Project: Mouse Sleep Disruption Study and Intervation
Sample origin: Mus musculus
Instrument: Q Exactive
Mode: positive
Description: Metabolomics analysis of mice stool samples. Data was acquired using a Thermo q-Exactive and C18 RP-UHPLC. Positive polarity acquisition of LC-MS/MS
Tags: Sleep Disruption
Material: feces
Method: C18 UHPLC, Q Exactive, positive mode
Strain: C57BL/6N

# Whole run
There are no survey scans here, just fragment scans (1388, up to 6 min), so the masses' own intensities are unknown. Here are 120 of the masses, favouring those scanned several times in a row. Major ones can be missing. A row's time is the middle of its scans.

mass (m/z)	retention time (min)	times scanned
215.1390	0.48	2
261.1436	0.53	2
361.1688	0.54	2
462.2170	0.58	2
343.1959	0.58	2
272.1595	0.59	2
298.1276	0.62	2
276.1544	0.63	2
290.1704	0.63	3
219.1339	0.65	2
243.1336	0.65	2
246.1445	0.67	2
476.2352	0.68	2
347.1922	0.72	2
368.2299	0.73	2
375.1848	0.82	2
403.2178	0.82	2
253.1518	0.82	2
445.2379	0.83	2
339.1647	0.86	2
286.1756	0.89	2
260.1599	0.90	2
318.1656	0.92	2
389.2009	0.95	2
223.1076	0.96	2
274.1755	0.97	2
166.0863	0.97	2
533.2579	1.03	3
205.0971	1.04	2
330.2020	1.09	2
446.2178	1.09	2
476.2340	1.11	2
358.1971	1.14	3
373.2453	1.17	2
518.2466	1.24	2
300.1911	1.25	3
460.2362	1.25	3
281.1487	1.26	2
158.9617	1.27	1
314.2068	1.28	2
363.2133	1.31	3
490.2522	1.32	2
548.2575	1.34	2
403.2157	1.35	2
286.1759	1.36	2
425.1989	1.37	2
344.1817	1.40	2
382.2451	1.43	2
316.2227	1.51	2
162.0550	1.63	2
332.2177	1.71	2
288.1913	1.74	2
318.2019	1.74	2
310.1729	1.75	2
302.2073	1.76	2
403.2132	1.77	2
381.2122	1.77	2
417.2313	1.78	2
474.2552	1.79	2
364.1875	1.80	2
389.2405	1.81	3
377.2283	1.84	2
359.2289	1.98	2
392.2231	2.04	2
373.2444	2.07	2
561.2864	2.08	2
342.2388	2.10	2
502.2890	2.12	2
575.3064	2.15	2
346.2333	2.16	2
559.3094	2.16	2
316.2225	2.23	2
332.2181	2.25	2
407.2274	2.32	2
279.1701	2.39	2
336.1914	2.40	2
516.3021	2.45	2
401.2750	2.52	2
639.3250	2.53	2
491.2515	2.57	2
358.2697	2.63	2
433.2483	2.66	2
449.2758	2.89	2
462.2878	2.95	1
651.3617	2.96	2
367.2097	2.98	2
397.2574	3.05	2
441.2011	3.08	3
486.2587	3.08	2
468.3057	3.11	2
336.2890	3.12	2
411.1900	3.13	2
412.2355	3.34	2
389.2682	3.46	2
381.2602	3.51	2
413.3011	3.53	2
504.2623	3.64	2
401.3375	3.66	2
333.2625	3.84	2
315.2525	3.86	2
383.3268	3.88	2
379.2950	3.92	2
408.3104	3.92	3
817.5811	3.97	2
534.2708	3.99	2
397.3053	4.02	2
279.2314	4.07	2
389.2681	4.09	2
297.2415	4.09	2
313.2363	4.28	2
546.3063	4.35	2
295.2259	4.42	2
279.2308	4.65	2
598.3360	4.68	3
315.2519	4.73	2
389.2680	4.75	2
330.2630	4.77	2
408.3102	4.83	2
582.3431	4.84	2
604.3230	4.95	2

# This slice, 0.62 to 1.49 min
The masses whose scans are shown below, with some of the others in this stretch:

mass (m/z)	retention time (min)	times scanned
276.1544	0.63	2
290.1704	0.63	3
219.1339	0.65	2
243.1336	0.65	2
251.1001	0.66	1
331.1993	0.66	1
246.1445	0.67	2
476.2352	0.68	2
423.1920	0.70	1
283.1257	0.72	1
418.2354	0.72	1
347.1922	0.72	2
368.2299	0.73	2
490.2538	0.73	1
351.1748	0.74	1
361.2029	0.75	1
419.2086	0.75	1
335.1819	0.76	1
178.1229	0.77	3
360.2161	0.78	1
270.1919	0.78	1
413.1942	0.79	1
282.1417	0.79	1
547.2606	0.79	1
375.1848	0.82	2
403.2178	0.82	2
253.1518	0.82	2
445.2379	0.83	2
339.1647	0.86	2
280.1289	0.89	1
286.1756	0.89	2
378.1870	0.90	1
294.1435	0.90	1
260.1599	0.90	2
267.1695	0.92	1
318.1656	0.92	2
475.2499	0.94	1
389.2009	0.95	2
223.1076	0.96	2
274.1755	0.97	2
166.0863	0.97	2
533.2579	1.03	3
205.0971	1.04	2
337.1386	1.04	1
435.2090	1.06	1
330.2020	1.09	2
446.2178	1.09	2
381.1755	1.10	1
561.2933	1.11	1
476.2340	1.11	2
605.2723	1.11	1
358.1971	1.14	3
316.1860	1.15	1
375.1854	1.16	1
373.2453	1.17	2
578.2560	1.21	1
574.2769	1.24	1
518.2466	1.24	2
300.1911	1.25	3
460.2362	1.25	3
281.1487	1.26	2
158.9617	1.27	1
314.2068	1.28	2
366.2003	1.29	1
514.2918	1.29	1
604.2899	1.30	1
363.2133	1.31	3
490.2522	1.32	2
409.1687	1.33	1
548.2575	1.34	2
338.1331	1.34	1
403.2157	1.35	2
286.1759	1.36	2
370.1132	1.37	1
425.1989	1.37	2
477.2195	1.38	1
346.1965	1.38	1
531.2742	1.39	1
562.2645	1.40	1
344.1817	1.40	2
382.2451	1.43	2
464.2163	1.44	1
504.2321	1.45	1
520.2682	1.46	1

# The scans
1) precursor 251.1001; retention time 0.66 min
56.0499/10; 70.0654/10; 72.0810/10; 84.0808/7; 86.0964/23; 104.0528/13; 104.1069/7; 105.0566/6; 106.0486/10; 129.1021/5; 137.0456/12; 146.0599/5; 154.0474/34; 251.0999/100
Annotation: Ion C10H16N2NaO4+, likely [M+Na]+ of C10H16N2O4; structure open. Class: Carboxylic acids and derivatives.
Peak assignments: 251.0999 C10H16N2NaO4+ (precursor); 154.0474 C5H9NNaO3+ loss of C5H7NO; 146.0599 C9H8NO+; 104.1069 C5H14NO+ loss of C5H2NNaO3; 86.0964 C5H12N+ loss of C5H4NNaO4; 84.0808 C5H10N+ loss of C5H6NNaO4; 72.0810 C4H10N+ loss of C6H6NNaO4; 70.0654 C4H8N+ loss of C6H8NNaO4; 56.0499 C3H6N+ loss of C7H10NNaO4

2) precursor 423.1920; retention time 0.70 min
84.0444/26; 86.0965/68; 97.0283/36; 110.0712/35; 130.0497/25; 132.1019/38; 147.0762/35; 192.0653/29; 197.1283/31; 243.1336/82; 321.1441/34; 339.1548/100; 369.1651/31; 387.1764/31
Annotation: Fragments with one fitting formula: 147.0762 C5H11N2O3+, 132.1019 C6H14NO2+, 130.0497 C5H8NO3+, 86.0965 C5H12N+, 84.0444 C4H6NO+. Possible markers: 86.0965 (leucine or isoleucine immonium), 84.0444 (glutamate or glutamine fragment).

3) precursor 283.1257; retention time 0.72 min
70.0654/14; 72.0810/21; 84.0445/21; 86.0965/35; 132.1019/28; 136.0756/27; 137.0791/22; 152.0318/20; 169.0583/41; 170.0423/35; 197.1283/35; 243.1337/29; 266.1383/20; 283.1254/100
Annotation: [M+Na]+ of C11H20N2O5; a weak lead is Leu-Glu, CC(C)CC(N)C(=O)NC(CCC(=O)O)C(=O)O or something close to it. Class: Carboxylic acids and derivatives.
Peak assignments: 283.1254 C11H20N2NaO5+ (precursor); 243.1337 C11H19N2O4+ loss of HNaO; 197.1283 C10H17N2O2+ loss of CH3NaO3; 170.0423 C5H9NNaO4+ loss of C6H11NO; 169.0583 C5H10N2NaO3+ loss of C6H10O2; 152.0318 C5H7NNaO3+ loss of C6H13NO2; 136.0756 C8H10NO+; 132.1019 C6H14NO2+ loss of C5H6NNaO3; 86.0965 C5H12N+ loss of C6H8NNaO5; 84.0445 C4H6NO+ loss of C7H14NNaO4; 72.0810 C4H10N+; 70.0654 C4H8N+

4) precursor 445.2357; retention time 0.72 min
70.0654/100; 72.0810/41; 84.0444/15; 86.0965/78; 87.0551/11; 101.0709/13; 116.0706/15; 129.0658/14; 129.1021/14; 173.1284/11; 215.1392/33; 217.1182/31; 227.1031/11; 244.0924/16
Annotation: Ranked ion formulas (unconfirmed): C21H37N2O6S+, score 0.35. Fragments with one fitting formula: 129.0658 C5H9N2O2+, 116.0706 C5H10NO2+, 101.0709 C4H9N2O+, 87.0551 C3H7N2O+, 86.0965 C5H12N+, 84.0444 C4H6NO+, 72.0810 C4H10N+, 70.0654 C4H8N+. Possible markers: 86.0965 (leucine or isoleucine immonium), 84.0444 (glutamate or glutamine fragment), 70.0654 (proline immonium).

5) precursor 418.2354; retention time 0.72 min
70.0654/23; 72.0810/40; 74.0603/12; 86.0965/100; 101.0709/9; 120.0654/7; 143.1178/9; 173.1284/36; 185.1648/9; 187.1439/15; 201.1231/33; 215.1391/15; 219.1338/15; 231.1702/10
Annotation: Ranked ion formulas (unconfirmed): C19H36N3O5S+, score 0.13. Fragments with one fitting formula: 143.1178 C7H15N2O+, 101.0709 C4H9N2O+, 86.0965 C5H12N+, 74.0603 C3H8NO+, 72.0810 C4H10N+, 70.0654 C4H8N+. Possible markers: 86.0965 (leucine or isoleucine immonium), 70.0654 (proline immonium).

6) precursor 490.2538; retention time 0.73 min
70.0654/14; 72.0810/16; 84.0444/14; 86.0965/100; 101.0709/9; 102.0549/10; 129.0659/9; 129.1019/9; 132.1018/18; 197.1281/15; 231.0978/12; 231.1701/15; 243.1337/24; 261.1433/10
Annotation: Ranked ion formulas (unconfirmed): C25H36N3O7+, score 0.20. Fragments with one fitting formula: 132.1018 C6H14NO2+, 129.0659 C5H9N2O2+, 102.0549 C4H8NO2+, 101.0709 C4H9N2O+, 86.0965 C5H12N+, 84.0444 C4H6NO+, 72.0810 C4H10N+, 70.0654 C4H8N+. Possible markers: 86.0965 (leucine or isoleucine immonium).

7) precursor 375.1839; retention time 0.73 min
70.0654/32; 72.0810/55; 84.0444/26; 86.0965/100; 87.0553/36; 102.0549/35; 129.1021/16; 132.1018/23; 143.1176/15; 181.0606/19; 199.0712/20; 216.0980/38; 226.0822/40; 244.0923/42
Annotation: Ranked ion formulas (unconfirmed): C13H28N4NaO7+, score 0.09. Fragments with one fitting formula: 102.0549 C4H8NO2+, 87.0553 C3H7N2O+, 86.0965 C5H12N+, 84.0444 C4H6NO+, 72.0810 C4H10N+, 70.0654 C4H8N+. Possible markers: 86.0965 (leucine or isoleucine immonium), 84.0444 (glutamate or glutamine fragment), 70.0654 (proline immonium).

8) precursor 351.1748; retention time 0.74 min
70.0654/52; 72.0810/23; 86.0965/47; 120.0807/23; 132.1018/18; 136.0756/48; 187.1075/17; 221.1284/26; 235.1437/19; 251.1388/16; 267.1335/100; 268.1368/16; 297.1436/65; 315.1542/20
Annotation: Ion C14H27N2O8+, likely [M+H]+ of C14H26N2O8; structure open. Class: Carboxylic acids and derivatives.
Peak assignments: 315.1542 C14H23N2O6+ loss of 2 H2O; 297.1436 C14H21N2O5+ loss of 3 H2O; 267.1335 C13H19N2O4+; 251.1388 C13H19N2O3+; 235.1437 C13H19N2O2+; 221.1284 C12H17N2O2+; 187.1075 C8H15N2O3+ loss of C6H12O5; 136.0756 C8H10NO+; 132.1018 C6H14NO2+; 86.0965 C5H12N+; 72.0810 C4H10N+; 70.0654 C4H8N+
Ranked candidates for C14H26N2O8 [M+H]+: CC(C)CC(NC(=O)CNCC(=O)C(O)C(O)C(O)CO)C(=O)O (in silico) 10%; CCC(C)C(NC(=O)CNCC(=O)C(O)C(O)C(O)CO)C(=O)O (in silico) 3%; not listed 87%

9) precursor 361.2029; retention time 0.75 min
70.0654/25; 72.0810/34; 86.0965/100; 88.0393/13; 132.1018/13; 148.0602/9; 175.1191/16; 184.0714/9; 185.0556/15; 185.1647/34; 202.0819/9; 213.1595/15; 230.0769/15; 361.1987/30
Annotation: Fragments with one fitting formula: 88.0393 C3H6NO2+, 86.0965 C5H12N+, 72.0810 C4H10N+, 70.0654 C4H8N+. Possible markers: 70.0654 (proline immonium).

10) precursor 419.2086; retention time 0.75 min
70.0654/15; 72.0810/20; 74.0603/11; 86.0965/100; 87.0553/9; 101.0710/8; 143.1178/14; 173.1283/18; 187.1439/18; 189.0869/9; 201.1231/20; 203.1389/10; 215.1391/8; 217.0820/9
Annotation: Fragments with one fitting formula: 143.1178 C7H15N2O+, 101.0710 C4H9N2O+, 87.0553 C3H7N2O+, 86.0965 C5H12N+, 74.0603 C3H8NO+, 72.0810 C4H10N+, 70.0654 C4H8N+. Possible markers: 86.0965 (leucine or isoleucine immonium).

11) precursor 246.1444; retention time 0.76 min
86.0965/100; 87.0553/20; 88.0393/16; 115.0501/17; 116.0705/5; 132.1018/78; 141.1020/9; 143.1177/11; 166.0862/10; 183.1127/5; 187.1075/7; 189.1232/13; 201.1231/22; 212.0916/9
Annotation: Elutes with scan 1, and the two masses fit one molecule, C10H16N2O4, as [M+Na]+ there and [M+NH4]+ here. So this ion is probably C10H20N3O4+.
Peak assignments: 201.1231 C9H17N2O3+ loss of CH3NO; 189.1232 C8H17N2O3+ loss of C2H3NO; 187.1075 C8H15N2O3+ loss of C2H5NO; 183.1127 C9H15N2O2+ loss of CH5NO2; 166.0862 C9H12NO2+; 143.1177 C7H15N2O+ loss of C3H5NO3; 141.1020 C7H13N2O+ loss of C3H7NO3; 132.1018 C6H14NO2+ loss of C4H6N2O2; 116.0705 C5H10NO2+ loss of C5H10N2O2; 115.0501 C4H7N2O2+ loss of C6H13NO2; 88.0393 C3H6NO2+ loss of C7H14N2O2; 87.0553 C3H7N2O+ loss of C7H13NO3; 86.0965 C5H12N+ loss of C5H8N2O4
Ranked candidates for C10H19N3O4 [M+H]+: Asn-Leu, CC(C)CC(NC(=O)C(N)CC(N)=O)C(=O)O 12%; Asparaginyl-Isoleucine, CCC(C)C(NC(=O)C(N)CC(N)=O)C(=O)O 4%; not listed 84%

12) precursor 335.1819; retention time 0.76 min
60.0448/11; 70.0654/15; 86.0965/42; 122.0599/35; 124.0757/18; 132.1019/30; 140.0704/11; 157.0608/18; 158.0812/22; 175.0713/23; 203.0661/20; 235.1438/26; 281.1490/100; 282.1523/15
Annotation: Ion C14H27N2O7+, likely [M+H]+ of C14H26N2O7; structure open.
Peak assignments: 281.1490 C14H21N2O4+ loss of 3 H2O; 235.1438 C13H19N2O2+; 203.0661 C7H11N2O5+ loss of C7H16O2; 175.0713 C6H11N2O4+ loss of C8H16O3; 158.0812 C7H12NO3+ loss of C7H15NO4; 157.0608 C6H9N2O3+ loss of C8H18O4; 140.0704 C7H10NO2+ loss of C7H17NO5; 132.1019 C6H14NO2+; 124.0757 C7H10NO+; 122.0599 C7H8NO+; 86.0965 C5H12N+; 70.0654 C4H8N+; 60.0448 C2H6NO+

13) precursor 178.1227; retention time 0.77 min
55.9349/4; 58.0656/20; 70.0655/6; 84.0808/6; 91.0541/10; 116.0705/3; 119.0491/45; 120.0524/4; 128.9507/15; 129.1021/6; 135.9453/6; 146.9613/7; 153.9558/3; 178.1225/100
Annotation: [M]+ of C11H16NO; a weak lead is trimethyl(phenacyl)azanium, C[N+](C)(C)CC(=O)c1ccccc1 or something close to it.
Peak assignments: 178.1225 C11H16NO+ (precursor); 119.0491 C8H7O+ loss of C3H9N; 91.0541 C7H7+ loss of C4H9NO; 84.0808 C5H10N+ loss of C6H6O; 70.0655 C4H8N+ loss of C7H8O; 58.0656 C3H8N+ loss of C8H8O
Ranked candidates for C11H16NO [M]+: trimethyl(phenacyl)azanium, C[N+](C)(C)CC(=O)c1ccccc1 43%; not listed 57%

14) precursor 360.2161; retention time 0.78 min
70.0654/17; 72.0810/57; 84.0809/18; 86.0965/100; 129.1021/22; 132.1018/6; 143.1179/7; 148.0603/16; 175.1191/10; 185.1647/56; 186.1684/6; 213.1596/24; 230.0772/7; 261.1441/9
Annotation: Fragments with one fitting formula: 143.1179 C7H15N2O+, 86.0965 C5H12N+, 84.0809 C5H10N+, 72.0810 C4H10N+, 70.0654 C4H8N+. Possible markers: 84.0809 (lysine or pipecolate immonium), 70.0654 (proline immonium).

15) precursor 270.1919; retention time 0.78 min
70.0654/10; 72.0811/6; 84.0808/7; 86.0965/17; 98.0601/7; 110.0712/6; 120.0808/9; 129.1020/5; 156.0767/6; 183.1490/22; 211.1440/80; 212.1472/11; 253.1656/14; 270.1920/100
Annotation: [M+H]+ of C12H23N5O2; a weak lead is cyclo(L-Leu-Arg), CC(C)CC1NC(=O)C(CCCNC(=N)N)NC1=O or something close to it. Class: Carboxylic acids and derivatives.
Peak assignments: 270.1920 C12H24N5O2+ (precursor); 253.1656 C12H21N4O2+ loss of NH3; 211.1440 C11H19N2O2+ loss of CH5N3; 183.1490 C10H19N2O+ loss of C2H5N3O; 156.0767 C6H10N3O2+ loss of C6H14N2; 110.0712 C5H8N3+ loss of C7H16N2O2; 98.0601 C5H8NO+ loss of C7H16N4O; 86.0965 C5H12N+ loss of C7H12N4O2; 84.0808 C5H10N+ loss of C7H14N4O2; 72.0811 C4H10N+ loss of C8H14N4O2; 70.0654 C4H8N+
Ranked candidates for C12H23N5O2 [M+H]+: cyclo(L-Leu-Arg), CC(C)CC1NC(=O)C(CCCNC(=N)N)NC1=O 36%; CCC(C)C1NC(=O)C(CCCNC(=N)N)NC1=O (in silico) 8%; not listed 56%

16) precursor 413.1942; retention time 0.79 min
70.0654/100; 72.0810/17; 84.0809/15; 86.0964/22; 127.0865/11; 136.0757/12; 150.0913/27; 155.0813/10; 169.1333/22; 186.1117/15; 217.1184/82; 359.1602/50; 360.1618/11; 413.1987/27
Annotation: Fragments with one fitting formula: 150.0913 C9H12NO+, 136.0757 C8H10NO+, 86.0964 C5H12N+, 84.0809 C5H10N+, 72.0810 C4H10N+, 70.0654 C4H8N+. Possible markers: 86.0964 (leucine or isoleucine immonium), 70.0654 (proline immonium).

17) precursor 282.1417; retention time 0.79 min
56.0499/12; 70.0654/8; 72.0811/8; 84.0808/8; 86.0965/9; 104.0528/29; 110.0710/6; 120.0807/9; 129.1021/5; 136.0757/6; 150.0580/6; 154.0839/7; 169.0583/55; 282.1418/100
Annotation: Ion C11H21N3NaO4+, likely [M+Na]+ of C11H21N3O4; structure open.
Peak assignments: 282.1418 C11H21N3NaO4+ (precursor); 169.0583 C5H10N2NaO3+ loss of C6H11NO; 154.0839 C6H13NNaO2+ loss of C5H8N2O2; 136.0757 C8H10NO+; 110.0710 C5H8N3+ loss of C6H13NaO4; 86.0965 C5H12N+ loss of C6H9N2NaO4; 84.0808 C5H10N+ loss of C6H11N2NaO4; 72.0811 C4H10N+; 70.0654 C4H8N+; 56.0499 C3H6N+

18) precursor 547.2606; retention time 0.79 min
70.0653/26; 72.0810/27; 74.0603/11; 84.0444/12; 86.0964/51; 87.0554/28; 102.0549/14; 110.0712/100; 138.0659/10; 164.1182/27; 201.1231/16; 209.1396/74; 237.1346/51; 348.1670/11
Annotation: Ranked ion formulas (unconfirmed): C23H39N4O11+, score 0.08. Fragments with one fitting formula: 138.0659 C6H8N3O+, 102.0549 C4H8NO2+, 87.0554 C3H7N2O+, 86.0964 C5H12N+, 84.0444 C4H6NO+, 74.0603 C3H8NO+, 72.0810 C4H10N+, 70.0653 C4H8N+. Possible markers: 86.0964 (leucine or isoleucine immonium), 70.0653 (proline immonium).

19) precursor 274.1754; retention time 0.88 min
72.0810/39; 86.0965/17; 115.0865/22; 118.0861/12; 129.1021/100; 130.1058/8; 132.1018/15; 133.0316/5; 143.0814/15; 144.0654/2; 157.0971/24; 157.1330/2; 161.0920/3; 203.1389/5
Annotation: [M+H]+ of C12H23N3O4; a weak lead is Gly-Val-Val, CC(C)C(NC(=O)C(NC(=O)CN)C(C)C)C(=O)O or something close to it.
Peak assignments: 203.1389 C9H19N2O3+ loss of C3H5NO; 157.0971 C7H13N2O2+ loss of C5H11NO2; 143.0814 C6H11N2O2+ loss of C6H13NO2; 132.1018 C6H14NO2+ loss of C6H10N2O2; 118.0861 C5H12NO2+ loss of C7H12N2O2; 115.0865 C5H11N2O+ loss of C7H13NO3; 86.0965 C5H12N+ loss of C7H12N2O4; 72.0810 C4H10N+

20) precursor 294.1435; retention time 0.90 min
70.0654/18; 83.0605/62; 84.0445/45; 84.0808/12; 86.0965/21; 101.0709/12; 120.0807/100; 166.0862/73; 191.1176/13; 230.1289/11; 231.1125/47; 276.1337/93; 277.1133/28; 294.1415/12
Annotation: Composition C14H20N3O4+; not identified further. Class: Carboxylic acids and derivatives.
Peak assignments: 294.1415 C14H20N3O4+ (precursor); 276.1337 C14H18N3O3+ loss of H2O; 231.1125 C13H15N2O2+ loss of CH5NO2; 230.1289 C13H16N3O+ loss of CH2O2 + H2O; 191.1176 C11H15N2O+ loss of C3H5NO3; 166.0862 C9H12NO2+ loss of C5H8N2O2; 101.0709 C4H9N2O+ loss of C10H11NO3; 86.0965 C5H12N+; 84.0808 C5H10N+; 84.0445 C4H6NO+; 83.0605 C4H7N2+; 70.0654 C4H8N+

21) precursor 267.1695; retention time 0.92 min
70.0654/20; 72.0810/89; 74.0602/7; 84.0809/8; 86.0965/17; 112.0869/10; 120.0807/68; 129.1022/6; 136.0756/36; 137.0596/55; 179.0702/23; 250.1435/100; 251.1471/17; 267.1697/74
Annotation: Composition C14H23N2O3+; not identified further. Class: Phenols.
Peak assignments: 267.1697 C14H23N2O3+ (precursor); 250.1435 C14H20NO3+ loss of NH3; 179.0702 C10H11O3+ loss of C4H12N2; 137.0596 C8H9O2+ loss of C6H14N2O; 136.0756 C8H10NO+ loss of C6H13NO2; 86.0965 C5H12N+ loss of C9H11NO3; 84.0809 C5H10N+ loss of C9H13NO3; 74.0602 C3H8NO+ loss of C11H15NO2; 72.0810 C4H10N+ loss of C10H13NO3; 70.0654 C4H8N+ loss of C10H15NO3

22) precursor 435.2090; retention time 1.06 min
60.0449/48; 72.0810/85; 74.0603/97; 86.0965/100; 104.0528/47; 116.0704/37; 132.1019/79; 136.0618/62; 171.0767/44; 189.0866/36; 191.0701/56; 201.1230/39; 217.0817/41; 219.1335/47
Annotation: Ion C17H31N4O9+, likely [M+H]+ of C17H30N4O9; structure open. Class: Polypeptides.
Peak assignments: 219.1335 C9H19N2O4+; 217.0817 C8H13N2O5+; 201.1230 C9H17N2O3+; 191.0701 C11H11O3+; 189.0866 C7H13N2O4+; 171.0767 C7H11N2O3+; 132.1019 C6H14NO2+; 116.0704 C5H10NO2+; 86.0965 C5H12N+; 74.0603 C3H8NO+; 72.0810 C4H10N+; 60.0449 C2H6NO+

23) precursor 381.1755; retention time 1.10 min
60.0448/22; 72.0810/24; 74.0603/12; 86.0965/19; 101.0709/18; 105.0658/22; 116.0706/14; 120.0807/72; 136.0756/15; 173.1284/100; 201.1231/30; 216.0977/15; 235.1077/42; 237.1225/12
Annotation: Ion C17H25N4O6+, likely [M+H]+ of C17H24N4O6; structure open. Class: Polypeptides.
Peak assignments: 237.1225 C12H17N2O3+ loss of C5H8N2O3; 235.1077 C12H15N2O3+ loss of C5H10N2O3; 216.0977 C8H14N3O4+ loss of C9H11NO2; 201.1231 C9H17N2O3+ loss of C8H8N2O3; 173.1284 C8H17N2O2+; 136.0756 C8H10NO+; 116.0706 C5H10NO2+; 105.0658 C3H9N2O2+; 101.0709 C4H9N2O+; 86.0965 C5H12N+; 74.0603 C3H8NO+; 72.0810 C4H10N+; 60.0448 C2H6NO+
Ranked candidates for C17H24N4O6 [M+H]+: Ser-Gln-Phe, NC(=O)CCC(NC(=O)C(N)CO)C(=O)NC(Cc1ccccc1)C(=O)O 45%; not listed 55%

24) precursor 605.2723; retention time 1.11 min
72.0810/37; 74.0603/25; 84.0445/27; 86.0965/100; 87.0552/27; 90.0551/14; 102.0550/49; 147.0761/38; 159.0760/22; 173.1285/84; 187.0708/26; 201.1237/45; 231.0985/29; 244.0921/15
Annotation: Composition C24H41N6O12+; not identified further. Class: Polypeptides.
Peak assignments: 244.0921 C9H14N3O5+; 201.1237 C9H17N2O3+; 187.0708 C7H11N2O4+; 173.1285 C8H17N2O2+; 159.0760 C6H11N2O3+; 147.0761 C5H11N2O3+; 102.0550 C4H8NO2+; 90.0551 C3H8NO2+; 87.0552 C3H7N2O+; 86.0965 C5H12N+; 84.0445 C4H6NO+; 74.0603 C3H8NO+; 72.0810 C4H10N+

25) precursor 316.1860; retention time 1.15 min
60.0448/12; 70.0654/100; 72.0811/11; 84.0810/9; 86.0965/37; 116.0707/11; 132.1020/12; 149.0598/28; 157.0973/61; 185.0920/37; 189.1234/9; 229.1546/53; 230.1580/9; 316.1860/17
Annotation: Ion C14H26N3O5+, likely [M+H]+ of C14H25N3O5; structure open.
Peak assignments: 316.1860 C14H26N3O5+ (precursor); 229.1546 C11H21N2O3+ loss of C3H5NO2; 189.1234 C8H17N2O3+ loss of C6H9NO2; 185.0920 C8H13N2O3+ loss of C6H13NO2; 157.0973 C7H13N2O2+ loss of C7H13NO3; 149.0598 C9H9O2+; 132.1020 C6H14NO2+ loss of C8H12N2O3; 116.0707 C5H10NO2+; 86.0965 C5H12N+; 84.0810 C5H10N+; 72.0811 C4H10N+; 70.0654 C4H8N+; 60.0448 C2H6NO+
Ranked candidates for C14H25N3O5 [M+H]+: Ser-Pro-Leu, CC(C)CC(NC(=O)C1CCCN1C(=O)C(N)CO)C(=O)O 12%; Ser-Pro-Ile, CCC(C)C(NC(=O)C1CCCN1C(=O)C(N)CO)C(=O)O 6%; not listed 82%

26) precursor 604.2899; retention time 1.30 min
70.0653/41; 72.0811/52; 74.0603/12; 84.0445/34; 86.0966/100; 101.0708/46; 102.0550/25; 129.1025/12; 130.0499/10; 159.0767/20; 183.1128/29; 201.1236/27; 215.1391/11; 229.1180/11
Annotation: Fragments with one fitting formula: 130.0499 C5H8NO3+, 102.0550 C4H8NO2+, 101.0708 C4H9N2O+, 86.0966 C5H12N+, 84.0445 C4H6NO+, 74.0603 C3H8NO+, 72.0811 C4H10N+, 70.0653 C4H8N+. Possible markers: 86.0966 (leucine or isoleucine immonium), 84.0445 (glutamate or glutamine fragment), 70.0653 (proline immonium).

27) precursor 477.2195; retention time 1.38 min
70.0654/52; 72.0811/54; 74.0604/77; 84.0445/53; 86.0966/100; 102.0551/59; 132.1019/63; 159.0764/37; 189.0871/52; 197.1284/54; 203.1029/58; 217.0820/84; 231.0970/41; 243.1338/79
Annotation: Ion C19H33N4O10+, likely [M+H]+ of C19H32N4O10; structure open. Class: Polypeptides.
Peak assignments: 243.1338 C11H19N2O4+; 231.0970 C9H15N2O5+; 217.0820 C8H13N2O5+; 203.1029 C8H15N2O4+; 197.1284 C10H17N2O2+; 189.0871 C7H13N2O4+; 159.0764 C6H11N2O3+; 132.1019 C6H14NO2+; 102.0551 C4H8NO2+; 86.0966 C5H12N+; 84.0445 C4H6NO+; 74.0604 C3H8NO+; 72.0811 C4H10N+; 70.0654 C4H8N+

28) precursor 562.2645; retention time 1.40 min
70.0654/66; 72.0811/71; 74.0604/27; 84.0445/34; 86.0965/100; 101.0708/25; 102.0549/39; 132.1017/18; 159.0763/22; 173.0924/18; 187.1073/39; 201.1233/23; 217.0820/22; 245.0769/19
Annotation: Fragments with one fitting formula: 159.0763 C6H11N2O3+, 102.0549 C4H8NO2+, 101.0708 C4H9N2O+, 86.0965 C5H12N+, 84.0445 C4H6NO+, 74.0604 C3H8NO+, 72.0811 C4H10N+, 70.0654 C4H8N+. Possible markers: 86.0965 (leucine or isoleucine immonium), 84.0445 (glutamate or glutamine fragment), 70.0654 (proline immonium).

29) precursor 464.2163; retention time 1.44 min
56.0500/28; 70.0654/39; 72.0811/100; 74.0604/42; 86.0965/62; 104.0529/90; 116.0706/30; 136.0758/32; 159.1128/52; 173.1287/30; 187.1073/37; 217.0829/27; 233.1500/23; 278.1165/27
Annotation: Ranked ion formulas (unconfirmed): C18H34N5O7S+, score 0.13. Fragments with one fitting formula: 159.1128 C7H15N2O2+, 136.0758 C8H10NO+, 116.0706 C5H10NO2+, 86.0965 C5H12N+, 74.0604 C3H8NO+, 72.0811 C4H10N+, 70.0654 C4H8N+, 56.0500 C3H6N+. Possible markers: 136.0758 (tyrosine immonium), 86.0965 (leucine or isoleucine immonium), 70.0654 (proline immonium).

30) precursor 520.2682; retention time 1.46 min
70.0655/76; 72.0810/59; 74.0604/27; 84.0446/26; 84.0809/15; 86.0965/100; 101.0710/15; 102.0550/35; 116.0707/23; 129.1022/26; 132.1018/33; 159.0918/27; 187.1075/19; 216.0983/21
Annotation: Fragments with one fitting formula: 159.0918 C10H11N2+, 116.0707 C5H10NO2+, 102.0550 C4H8NO2+, 101.0710 C4H9N2O+, 86.0965 C5H12N+, 84.0809 C5H10N+, 84.0446 C4H6NO+, 74.0604 C3H8NO+, 72.0810 C4H10N+, 70.0655 C4H8N+. Possible markers: 159.0918 (tryptophan immonium), 86.0965 (leucine or isoleucine immonium), 84.0809 (lysine or pipecolate immonium).

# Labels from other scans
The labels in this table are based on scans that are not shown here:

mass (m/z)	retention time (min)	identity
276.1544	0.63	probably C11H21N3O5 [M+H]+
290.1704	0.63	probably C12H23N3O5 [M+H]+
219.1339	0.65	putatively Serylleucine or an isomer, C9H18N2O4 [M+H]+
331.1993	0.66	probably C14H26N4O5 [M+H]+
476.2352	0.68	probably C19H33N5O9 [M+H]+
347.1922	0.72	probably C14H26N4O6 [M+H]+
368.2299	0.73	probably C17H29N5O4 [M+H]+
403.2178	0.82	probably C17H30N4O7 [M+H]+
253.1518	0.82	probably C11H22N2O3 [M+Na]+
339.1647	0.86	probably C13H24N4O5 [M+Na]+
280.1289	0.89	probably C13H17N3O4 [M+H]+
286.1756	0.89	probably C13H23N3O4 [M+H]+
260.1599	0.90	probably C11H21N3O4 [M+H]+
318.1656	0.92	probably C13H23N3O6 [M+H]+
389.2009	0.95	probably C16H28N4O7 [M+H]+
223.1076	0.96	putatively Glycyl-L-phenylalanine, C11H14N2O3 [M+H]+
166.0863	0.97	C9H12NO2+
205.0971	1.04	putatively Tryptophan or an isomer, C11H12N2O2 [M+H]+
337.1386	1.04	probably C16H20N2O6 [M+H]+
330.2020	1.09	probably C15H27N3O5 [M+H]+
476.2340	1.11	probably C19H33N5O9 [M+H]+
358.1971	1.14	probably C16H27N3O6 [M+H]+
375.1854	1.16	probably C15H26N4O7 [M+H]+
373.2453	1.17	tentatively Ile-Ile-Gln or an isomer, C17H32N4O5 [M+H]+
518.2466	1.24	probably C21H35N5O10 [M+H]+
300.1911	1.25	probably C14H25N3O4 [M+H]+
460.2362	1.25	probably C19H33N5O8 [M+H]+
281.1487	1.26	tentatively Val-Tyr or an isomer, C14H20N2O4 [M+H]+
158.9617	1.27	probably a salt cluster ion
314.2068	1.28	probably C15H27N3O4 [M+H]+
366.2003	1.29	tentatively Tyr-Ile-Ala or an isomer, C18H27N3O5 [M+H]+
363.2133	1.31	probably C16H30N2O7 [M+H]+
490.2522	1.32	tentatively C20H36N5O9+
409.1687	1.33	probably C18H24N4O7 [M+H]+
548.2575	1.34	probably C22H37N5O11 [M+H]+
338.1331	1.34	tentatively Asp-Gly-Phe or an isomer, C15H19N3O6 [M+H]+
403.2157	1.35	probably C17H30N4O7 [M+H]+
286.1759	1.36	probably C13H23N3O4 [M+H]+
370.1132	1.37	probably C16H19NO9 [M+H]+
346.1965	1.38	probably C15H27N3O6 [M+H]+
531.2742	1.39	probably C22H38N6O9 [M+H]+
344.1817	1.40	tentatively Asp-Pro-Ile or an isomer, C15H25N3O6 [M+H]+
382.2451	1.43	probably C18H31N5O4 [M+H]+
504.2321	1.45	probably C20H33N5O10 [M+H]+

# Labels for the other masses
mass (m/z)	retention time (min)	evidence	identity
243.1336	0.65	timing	probably [M+H-H2O]+ of the molecule that gives 283.1257 (tentatively Leu-Glu or an isomer)
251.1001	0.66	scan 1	probably C10H16N2O4 [M+Na]+
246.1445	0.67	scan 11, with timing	probably [M+NH4]+ of the molecule that gives 251.1001 (C10H16N2O4)
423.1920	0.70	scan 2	unassigned
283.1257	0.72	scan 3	tentatively Leu-Glu or an isomer, C11H20N2O5 [M+Na]+
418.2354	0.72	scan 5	unassigned
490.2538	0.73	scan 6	unassigned
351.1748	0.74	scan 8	probably C14H26N2O8 [M+H]+
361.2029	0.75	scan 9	unassigned
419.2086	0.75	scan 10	unassigned
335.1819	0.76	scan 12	probably C14H26N2O7 [M+H]+
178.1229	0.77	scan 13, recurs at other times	tentatively trimethyl(phenacyl)azanium or an isomer, C11H16NO [M]+ (perhaps background, or a peak's tail)
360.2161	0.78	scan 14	unassigned
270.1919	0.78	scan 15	tentatively cyclo(L-Leu-Arg) or an isomer, C12H23N5O2 [M+H]+
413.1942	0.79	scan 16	unassigned
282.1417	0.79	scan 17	probably C11H21N3O4 [M+Na]+
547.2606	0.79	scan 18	unassigned
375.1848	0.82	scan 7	unassigned
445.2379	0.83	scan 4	unassigned
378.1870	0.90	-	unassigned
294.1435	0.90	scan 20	C14H20N3O4+
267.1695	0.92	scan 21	C14H23N2O3+
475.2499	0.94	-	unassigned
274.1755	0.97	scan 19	tentatively Gly-Val-Val or an isomer, C12H23N3O4 [M+H]+
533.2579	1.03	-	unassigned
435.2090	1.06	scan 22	probably C17H30N4O9 [M+H]+
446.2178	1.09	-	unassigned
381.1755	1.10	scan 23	probably C17H24N4O6 [M+H]+
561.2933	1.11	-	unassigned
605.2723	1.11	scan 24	C24H41N6O12+
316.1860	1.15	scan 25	probably C14H25N3O5 [M+H]+
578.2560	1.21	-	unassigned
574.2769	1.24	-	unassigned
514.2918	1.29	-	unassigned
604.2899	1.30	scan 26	unassigned
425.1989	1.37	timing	probably [M+Na]+ of the molecule that gives 403.2157 (C17H30N4O7)
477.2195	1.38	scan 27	probably C19H32N4O10 [M+H]+
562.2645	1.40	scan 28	unassigned
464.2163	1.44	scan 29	unassigned
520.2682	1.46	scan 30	unassigned

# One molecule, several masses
- At 0.66 min, 2 masses probably come from one molecule, C10H16N2O4: 251.1001 [M+Na]+ and 246.1445 [M+NH4]+.
- At 0.72 min, 2 masses probably come from one molecule, tentatively Leu-Glu or an isomer (C11H20N2O5): 283.1257 [M+Na]+ and 243.1336 [M+H-H2O]+.
- At 1.35 min, 2 masses probably come from one molecule, C17H30N4O7: 403.2157 [M+H]+ and 425.1989 [M+Na]+.